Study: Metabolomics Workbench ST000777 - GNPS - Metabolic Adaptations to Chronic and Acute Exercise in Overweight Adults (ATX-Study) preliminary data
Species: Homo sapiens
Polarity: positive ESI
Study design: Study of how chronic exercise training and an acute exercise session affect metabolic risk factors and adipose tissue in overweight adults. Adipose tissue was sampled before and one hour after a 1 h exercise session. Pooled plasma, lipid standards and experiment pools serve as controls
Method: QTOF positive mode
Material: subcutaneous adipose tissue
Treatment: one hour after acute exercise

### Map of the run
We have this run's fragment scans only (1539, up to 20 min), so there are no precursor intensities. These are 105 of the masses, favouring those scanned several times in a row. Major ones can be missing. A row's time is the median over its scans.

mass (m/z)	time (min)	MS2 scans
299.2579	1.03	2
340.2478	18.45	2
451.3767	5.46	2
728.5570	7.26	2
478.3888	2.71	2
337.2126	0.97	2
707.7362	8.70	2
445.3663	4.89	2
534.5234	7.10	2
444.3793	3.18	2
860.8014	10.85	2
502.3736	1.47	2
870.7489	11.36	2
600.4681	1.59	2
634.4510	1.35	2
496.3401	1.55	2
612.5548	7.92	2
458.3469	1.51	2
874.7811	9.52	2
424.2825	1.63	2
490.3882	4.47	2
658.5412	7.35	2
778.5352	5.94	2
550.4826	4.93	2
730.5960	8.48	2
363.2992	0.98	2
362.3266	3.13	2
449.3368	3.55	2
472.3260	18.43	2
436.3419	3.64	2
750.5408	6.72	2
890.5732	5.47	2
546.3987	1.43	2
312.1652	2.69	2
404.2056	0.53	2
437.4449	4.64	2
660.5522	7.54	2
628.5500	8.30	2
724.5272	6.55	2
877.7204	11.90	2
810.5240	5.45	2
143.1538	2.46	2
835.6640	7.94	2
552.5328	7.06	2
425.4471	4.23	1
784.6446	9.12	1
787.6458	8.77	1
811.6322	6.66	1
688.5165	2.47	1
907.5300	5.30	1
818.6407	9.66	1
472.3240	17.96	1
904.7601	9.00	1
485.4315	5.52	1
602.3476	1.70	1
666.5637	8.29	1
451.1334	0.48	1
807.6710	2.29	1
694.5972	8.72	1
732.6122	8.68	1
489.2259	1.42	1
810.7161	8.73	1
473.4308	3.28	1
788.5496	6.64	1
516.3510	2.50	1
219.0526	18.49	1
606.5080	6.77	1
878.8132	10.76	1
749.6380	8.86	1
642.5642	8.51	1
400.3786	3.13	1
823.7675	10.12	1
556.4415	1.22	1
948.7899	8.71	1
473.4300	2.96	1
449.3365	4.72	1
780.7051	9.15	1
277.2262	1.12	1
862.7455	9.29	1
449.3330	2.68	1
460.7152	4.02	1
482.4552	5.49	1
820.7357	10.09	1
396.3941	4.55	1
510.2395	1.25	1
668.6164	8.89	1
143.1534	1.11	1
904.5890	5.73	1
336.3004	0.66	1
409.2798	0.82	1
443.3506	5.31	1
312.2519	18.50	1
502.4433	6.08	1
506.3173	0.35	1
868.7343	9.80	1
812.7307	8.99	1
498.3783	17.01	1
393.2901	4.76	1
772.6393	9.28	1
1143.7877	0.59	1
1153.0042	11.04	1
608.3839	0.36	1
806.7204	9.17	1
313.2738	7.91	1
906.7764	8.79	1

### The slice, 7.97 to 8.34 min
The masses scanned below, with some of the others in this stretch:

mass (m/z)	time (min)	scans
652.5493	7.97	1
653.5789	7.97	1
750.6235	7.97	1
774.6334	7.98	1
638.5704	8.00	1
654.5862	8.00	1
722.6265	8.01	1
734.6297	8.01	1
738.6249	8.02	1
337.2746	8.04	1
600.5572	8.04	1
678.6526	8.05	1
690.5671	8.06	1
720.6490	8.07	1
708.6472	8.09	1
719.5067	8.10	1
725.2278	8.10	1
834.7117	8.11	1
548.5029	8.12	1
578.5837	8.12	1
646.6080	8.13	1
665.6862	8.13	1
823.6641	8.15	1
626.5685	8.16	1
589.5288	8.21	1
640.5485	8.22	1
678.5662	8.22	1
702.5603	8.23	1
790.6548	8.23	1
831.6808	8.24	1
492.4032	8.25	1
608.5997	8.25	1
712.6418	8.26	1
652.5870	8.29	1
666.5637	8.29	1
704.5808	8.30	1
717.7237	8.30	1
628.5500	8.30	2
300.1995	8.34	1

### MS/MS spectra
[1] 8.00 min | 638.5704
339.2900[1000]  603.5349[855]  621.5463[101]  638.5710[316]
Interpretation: Lipid: DG 18:1_18:1 (C39H72O5, [M+NH4]+). Double-bond positions are not determined.
Fragment ions:
638.5710: precursor
621.5463: C39H73O5+ (loss of NH3)
603.5349: C39H71O4+ (loss of H2O + NH3)
339.2900: C21H39O3+

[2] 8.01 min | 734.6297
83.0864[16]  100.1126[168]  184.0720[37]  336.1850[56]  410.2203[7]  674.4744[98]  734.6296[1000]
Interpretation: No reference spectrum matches. No formula scored well. Fragments with one fitting formula: 100.1126 C6H14N+, 83.0864 C6H11+.

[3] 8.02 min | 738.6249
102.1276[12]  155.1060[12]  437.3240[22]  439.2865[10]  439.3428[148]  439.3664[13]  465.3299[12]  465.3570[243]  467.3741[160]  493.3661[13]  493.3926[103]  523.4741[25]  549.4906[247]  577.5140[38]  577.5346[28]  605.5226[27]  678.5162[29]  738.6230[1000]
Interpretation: Best ion formula, uncertain: C44H84NO7+.
Fragment ions:
738.6230: precursor
577.5346: C41H69O+
549.4906: C35H65O4+
523.4741: C33H63O4+
467.3741: C28H51O5+
465.3570: C28H49O5+
439.3428: C26H47O5+
155.1060: C9H15O2+

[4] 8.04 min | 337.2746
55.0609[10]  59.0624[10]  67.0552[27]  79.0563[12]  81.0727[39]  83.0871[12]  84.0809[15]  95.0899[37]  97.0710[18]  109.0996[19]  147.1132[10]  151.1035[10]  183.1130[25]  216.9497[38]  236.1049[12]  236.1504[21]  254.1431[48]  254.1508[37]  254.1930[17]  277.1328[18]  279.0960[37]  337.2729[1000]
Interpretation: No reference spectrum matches. No formula scored well. Fragments with one fitting formula: 84.0809 C5H10N+. Commonly read as 84.0809 (lysine or pipecolate immonium), though other structures fit.

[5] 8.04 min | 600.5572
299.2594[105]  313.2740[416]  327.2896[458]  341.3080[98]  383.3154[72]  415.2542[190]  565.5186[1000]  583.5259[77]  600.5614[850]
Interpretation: The fragments point to diacylglycerol: DG 16:0_17:0, C36H70O5, [M+NH4]+.
Fragment ions:
600.5614: precursor
565.5186: C36H69O4+ (loss of H2O + NH3)
327.2896: C20H39O3+
313.2740: C19H37O3+
299.2594: C18H35O3+

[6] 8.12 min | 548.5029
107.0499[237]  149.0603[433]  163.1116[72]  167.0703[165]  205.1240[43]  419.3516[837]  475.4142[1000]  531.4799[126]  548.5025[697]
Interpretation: Likely Irganox 1076, CCCCCCCCCCCCCCCCCCOC(=O)CCc1cc(C(C)(C)C)c(O)c(C(C)(C)C)c1 or a close isomer (C35H62O3, [M+NH4]+). Class: Fatty Acyls.
Fragment ions:
548.5025: precursor
531.4799: C35H63O3+ (loss of NH3)
475.4142: C31H55O3+ (loss of C4H11N)
419.3516: C27H47O3+
167.0703: C9H11O3+
163.1116: C11H15O+
149.0603: C9H9O2+
107.0499: C7H7O+
Structure candidates for C35H62O3 [M+NH4]+, most likely first:
Irganox 1076, CCCCCCCCCCCCCCCCCCOC(=O)CCc1cc(C(C)(C)C)c(O)c(C(C)(C)C)c1: 0.43
octadecyl 3-(2,3-ditert-butyl-4-hydroxyphenyl)propanoate, CCCCCCCCCCCCCCCCCCOC(=O)CCc1ccc(O)c(C(C)(C)C)c1C(C)(C)C: 0.03
other: 0.54

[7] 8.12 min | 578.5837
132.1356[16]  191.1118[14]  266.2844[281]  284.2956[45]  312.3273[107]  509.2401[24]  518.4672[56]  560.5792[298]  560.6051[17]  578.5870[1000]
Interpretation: The ion is C38H76NO2+.
Fragment ions:
578.5870: precursor
560.5792: C38H74NO+ (loss of H2O)
312.3273: C20H42NO+
284.2956: C18H38NO+
266.2844: C18H36N+

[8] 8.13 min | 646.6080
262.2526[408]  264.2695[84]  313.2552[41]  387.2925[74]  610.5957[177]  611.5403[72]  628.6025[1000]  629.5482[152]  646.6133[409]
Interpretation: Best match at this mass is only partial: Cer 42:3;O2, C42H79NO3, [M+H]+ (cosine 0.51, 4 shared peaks). Ranked ion formulas (unconfirmed): C42H80NO3+, score 0.32. Mass differences fit H2O to 628.6025.

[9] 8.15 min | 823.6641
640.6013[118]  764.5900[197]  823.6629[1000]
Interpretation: Ion C46H93N2NaO6P+, likely [M+Na]+ of C46H93N2O6P; structure open.
Fragment ions:
823.6629: precursor
764.5900: C43H84NNaO6P+ (loss of C3H9N)

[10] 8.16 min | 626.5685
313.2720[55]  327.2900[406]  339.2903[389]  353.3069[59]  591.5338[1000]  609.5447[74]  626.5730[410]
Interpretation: The fragments point to diacylglycerol: DG 17:0_18:1, C38H72O5, [M+NH4]+.
Fragment ions:
626.5730: precursor
609.5447: C38H73O5+ (loss of NH3)
591.5338: C38H71O4+ (loss of H2O + NH3)
353.3069: C22H41O3+
339.2903: C21H39O3+
327.2900: C20H39O3+

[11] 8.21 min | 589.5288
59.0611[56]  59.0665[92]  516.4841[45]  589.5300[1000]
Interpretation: Best ion formula, uncertain: C37H69N2O3+. Another ion of the same compound would help confirm this.

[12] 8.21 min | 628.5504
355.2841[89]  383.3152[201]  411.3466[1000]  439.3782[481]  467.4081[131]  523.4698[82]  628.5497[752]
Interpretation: Lipid: TG 34:0 (C37H70O6, [M+NH4]+). Sum composition; the individual chains are not resolved.
Fragment ions:
628.5497: precursor
523.4698: C33H63O4+
467.4081: C29H55O4+
439.3782: C27H51O4+
411.3466: C25H47O4+
383.3152: C23H43O4+
355.2841: C21H39O4+

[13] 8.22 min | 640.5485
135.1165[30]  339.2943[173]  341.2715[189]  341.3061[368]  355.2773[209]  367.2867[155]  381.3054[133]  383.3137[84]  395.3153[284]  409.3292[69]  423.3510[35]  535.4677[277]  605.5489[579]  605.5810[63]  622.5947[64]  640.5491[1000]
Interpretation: Best ion formula, uncertain: C38H74NO6+.

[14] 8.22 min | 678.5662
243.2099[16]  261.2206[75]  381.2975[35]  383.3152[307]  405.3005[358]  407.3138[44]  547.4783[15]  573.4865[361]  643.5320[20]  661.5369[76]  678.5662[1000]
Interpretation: Ion C41H76NO6+, likely [M+NH4]+ of C41H72O6; structure open.
Fragment ions:
678.5662: precursor
643.5320: C41H71O5+ (loss of H2O + NH3)
573.4865: C37H65O4+
407.3138: C25H43O4+
405.3005: C25H41O4+
383.3152: C23H43O4+
261.2206: C18H29O+
243.2099: C18H27+

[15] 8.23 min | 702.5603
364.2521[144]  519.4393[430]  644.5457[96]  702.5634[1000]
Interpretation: Best ion formula, uncertain: C41H77NNaO6+. Another ion of the same compound would help confirm this.

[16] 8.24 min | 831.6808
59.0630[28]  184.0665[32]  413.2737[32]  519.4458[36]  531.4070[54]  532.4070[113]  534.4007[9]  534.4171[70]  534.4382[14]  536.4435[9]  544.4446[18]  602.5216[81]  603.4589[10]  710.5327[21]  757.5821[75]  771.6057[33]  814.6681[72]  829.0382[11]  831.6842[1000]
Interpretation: Best ion formula, uncertain: C50H91N2O7+. Another ion of the same compound would help confirm this.
Fragment ions:
831.6842: precursor
757.5821: C46H79NO7+•
534.4382: C29H60NO7+
534.4171: C32H56NO5+
531.4070: C33H55O5+
413.2737: C29H35NO+•

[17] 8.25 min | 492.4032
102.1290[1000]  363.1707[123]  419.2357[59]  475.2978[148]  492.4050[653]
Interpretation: Best ion formula, uncertain: C30H54NO4+. A better scan would help confirm this.

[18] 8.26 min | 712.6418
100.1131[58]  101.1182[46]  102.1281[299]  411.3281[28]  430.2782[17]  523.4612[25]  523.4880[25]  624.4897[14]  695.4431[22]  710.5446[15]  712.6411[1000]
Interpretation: Best ion formula, uncertain: C43H86NO6+.
Fragment ions:
712.6411: precursor
102.1281: C6H16N+
100.1131: C6H14N+

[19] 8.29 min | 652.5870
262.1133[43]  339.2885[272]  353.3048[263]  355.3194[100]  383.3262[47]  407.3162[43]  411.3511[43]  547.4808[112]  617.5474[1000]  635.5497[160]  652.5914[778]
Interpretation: DG 37:2, C40H74O5, [M+NH4]+; diacylglycerol by its class-specific fragments.
Fragment ions:
652.5914: precursor
617.5474: C40H73O4+ (loss of H2O + NH3)
355.3194: C22H43O3+
353.3048: C22H41O3+
339.2885: C21H39O3+

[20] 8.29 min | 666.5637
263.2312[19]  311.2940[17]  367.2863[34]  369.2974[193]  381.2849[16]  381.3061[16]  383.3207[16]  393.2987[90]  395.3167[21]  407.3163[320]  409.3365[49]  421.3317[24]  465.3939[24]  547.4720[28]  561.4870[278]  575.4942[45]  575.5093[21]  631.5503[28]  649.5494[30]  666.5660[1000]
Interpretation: triacylglycerol; TG 37:2; C40H72O6; [M+NH4]+.
Fragment ions:
666.5660: precursor
561.4870: C36H65O4+
547.4720: C35H63O4+
465.3939: C29H53O4+
421.3317: C26H45O4+
407.3163: C25H43O4+
395.3167: C24H43O4+
393.2987: C24H41O4+
367.2863: C22H39O4+
311.2940: C20H39O2+

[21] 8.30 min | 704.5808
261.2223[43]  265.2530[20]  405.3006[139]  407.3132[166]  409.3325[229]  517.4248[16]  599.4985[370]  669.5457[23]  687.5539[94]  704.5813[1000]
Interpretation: The ion is C43H78NO6+.

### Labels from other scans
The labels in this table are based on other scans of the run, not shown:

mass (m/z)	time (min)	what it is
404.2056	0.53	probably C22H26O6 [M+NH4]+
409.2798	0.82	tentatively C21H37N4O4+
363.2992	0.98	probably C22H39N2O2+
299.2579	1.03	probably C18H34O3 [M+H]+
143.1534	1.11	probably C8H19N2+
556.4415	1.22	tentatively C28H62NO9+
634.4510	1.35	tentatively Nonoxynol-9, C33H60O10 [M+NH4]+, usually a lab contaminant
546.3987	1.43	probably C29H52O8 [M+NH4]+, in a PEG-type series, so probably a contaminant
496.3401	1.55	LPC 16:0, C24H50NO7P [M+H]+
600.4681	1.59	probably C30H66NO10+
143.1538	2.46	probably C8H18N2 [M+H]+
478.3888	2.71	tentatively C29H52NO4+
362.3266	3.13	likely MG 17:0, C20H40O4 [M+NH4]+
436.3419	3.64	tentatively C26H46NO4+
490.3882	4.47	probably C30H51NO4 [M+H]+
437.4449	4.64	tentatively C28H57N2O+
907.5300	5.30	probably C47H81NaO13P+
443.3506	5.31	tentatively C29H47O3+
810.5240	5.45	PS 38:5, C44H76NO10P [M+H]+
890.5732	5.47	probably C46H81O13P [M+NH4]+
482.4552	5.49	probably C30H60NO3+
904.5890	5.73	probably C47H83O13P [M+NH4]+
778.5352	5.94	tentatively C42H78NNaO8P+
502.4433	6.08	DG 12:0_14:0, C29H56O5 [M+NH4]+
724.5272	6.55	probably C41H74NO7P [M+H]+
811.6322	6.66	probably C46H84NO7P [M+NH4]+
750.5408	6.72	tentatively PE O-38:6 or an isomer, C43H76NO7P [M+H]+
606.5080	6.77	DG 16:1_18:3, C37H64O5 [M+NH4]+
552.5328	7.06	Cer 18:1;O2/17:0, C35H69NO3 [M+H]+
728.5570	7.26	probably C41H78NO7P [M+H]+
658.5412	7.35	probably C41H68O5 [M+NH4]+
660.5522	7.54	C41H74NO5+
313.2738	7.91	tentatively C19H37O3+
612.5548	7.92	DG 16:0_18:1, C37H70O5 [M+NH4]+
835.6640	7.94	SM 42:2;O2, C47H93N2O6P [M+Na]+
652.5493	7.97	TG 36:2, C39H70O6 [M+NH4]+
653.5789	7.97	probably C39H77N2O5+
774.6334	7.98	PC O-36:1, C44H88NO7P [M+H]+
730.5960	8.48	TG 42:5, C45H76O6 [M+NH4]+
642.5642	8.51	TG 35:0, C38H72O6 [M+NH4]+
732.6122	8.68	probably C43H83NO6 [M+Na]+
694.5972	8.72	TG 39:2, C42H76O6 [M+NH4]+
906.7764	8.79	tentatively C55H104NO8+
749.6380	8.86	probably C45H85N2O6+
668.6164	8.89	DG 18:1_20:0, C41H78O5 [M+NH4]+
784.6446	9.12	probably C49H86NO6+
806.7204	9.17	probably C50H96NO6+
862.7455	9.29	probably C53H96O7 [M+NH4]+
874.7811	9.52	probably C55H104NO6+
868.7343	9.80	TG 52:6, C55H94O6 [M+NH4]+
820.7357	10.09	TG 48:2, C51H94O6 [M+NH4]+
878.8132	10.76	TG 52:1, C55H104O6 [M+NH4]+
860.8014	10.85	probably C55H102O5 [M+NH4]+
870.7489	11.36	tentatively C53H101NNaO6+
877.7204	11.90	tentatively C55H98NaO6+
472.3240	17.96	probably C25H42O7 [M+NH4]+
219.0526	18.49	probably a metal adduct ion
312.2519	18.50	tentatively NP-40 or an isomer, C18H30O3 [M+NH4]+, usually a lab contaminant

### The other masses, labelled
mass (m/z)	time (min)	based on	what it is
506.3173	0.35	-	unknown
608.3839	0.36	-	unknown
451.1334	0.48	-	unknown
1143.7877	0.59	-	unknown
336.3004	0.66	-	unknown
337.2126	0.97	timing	probably [M+K]+ of the molecule that gives 299.2579 (C18H34O3)
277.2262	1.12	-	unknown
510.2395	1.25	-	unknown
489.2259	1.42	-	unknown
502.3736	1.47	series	probably an ethoxylated polymer, in a series 44.026 Da apart in neutral mass
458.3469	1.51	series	probably an ethoxylated polymer, in a series 44.026 Da apart in neutral mass
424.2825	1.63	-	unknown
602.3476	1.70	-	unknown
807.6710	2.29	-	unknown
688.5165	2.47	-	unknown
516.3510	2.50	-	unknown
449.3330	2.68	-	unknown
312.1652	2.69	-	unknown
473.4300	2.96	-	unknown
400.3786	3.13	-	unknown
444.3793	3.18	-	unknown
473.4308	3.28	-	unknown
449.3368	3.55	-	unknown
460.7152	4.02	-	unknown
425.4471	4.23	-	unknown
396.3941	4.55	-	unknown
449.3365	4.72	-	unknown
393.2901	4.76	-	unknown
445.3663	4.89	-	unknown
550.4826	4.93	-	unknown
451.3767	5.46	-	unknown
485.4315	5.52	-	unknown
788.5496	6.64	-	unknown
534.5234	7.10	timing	probably [M+H-H2O]+ of the molecule that gives 552.5328 (Cer 18:1;O2/17:0)
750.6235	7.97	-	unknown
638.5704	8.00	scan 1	DG 18:1_18:1, C39H72O5 [M+NH4]+
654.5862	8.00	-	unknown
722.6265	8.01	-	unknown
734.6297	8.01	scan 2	unknown
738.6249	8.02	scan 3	tentatively C44H84NO7+
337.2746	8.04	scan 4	unknown
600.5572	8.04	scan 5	DG 16:0_17:0, C36H70O5 [M+NH4]+
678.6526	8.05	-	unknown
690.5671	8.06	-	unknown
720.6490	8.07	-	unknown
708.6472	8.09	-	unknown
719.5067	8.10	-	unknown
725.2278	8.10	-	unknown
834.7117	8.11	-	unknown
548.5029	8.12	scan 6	likely Irganox 1076 or an isomer, C35H62O3 [M+NH4]+, usually a lab contaminant
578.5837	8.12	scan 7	C38H76NO2+
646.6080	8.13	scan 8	unknown
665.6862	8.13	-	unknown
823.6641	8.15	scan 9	probably C46H93N2O6P [M+Na]+
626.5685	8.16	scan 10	DG 17:0_18:1, C38H72O5 [M+NH4]+
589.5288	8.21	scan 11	tentatively C37H69N2O3+
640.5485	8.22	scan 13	tentatively C38H74NO6+
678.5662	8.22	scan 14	probably C41H72O6 [M+NH4]+
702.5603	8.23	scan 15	tentatively C41H77NNaO6+
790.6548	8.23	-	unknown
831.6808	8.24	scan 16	tentatively C50H91N2O7+
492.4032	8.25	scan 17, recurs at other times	tentatively C30H54NO4+ (perhaps background, or a peak's tail)
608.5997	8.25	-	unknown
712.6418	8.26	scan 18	tentatively C43H86NO6+
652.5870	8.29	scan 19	DG 37:2, C40H74O5 [M+NH4]+
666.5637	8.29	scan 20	TG 37:2, C40H72O6 [M+NH4]+
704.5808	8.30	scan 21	probably C43H78NO6+
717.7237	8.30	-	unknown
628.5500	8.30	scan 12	TG 34:0, C37H70O6 [M+NH4]+
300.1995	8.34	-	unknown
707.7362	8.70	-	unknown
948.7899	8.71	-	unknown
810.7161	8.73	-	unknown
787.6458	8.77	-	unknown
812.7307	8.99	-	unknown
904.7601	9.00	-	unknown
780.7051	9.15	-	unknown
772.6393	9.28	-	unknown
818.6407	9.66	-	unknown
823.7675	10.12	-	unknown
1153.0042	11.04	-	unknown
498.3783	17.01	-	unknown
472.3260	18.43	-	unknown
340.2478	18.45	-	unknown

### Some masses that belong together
- At 1.03 min, 2 masses probably come from one molecule, C18H34O3: 299.2579 [M+H]+ and 337.2126 [M+K]+.
- At 7.06 min, 2 masses probably come from one molecule, Cer 18:1;O2/17:0 (C35H69NO3): 552.5328 [M+H]+ and 534.5234 [M+H-H2O]+.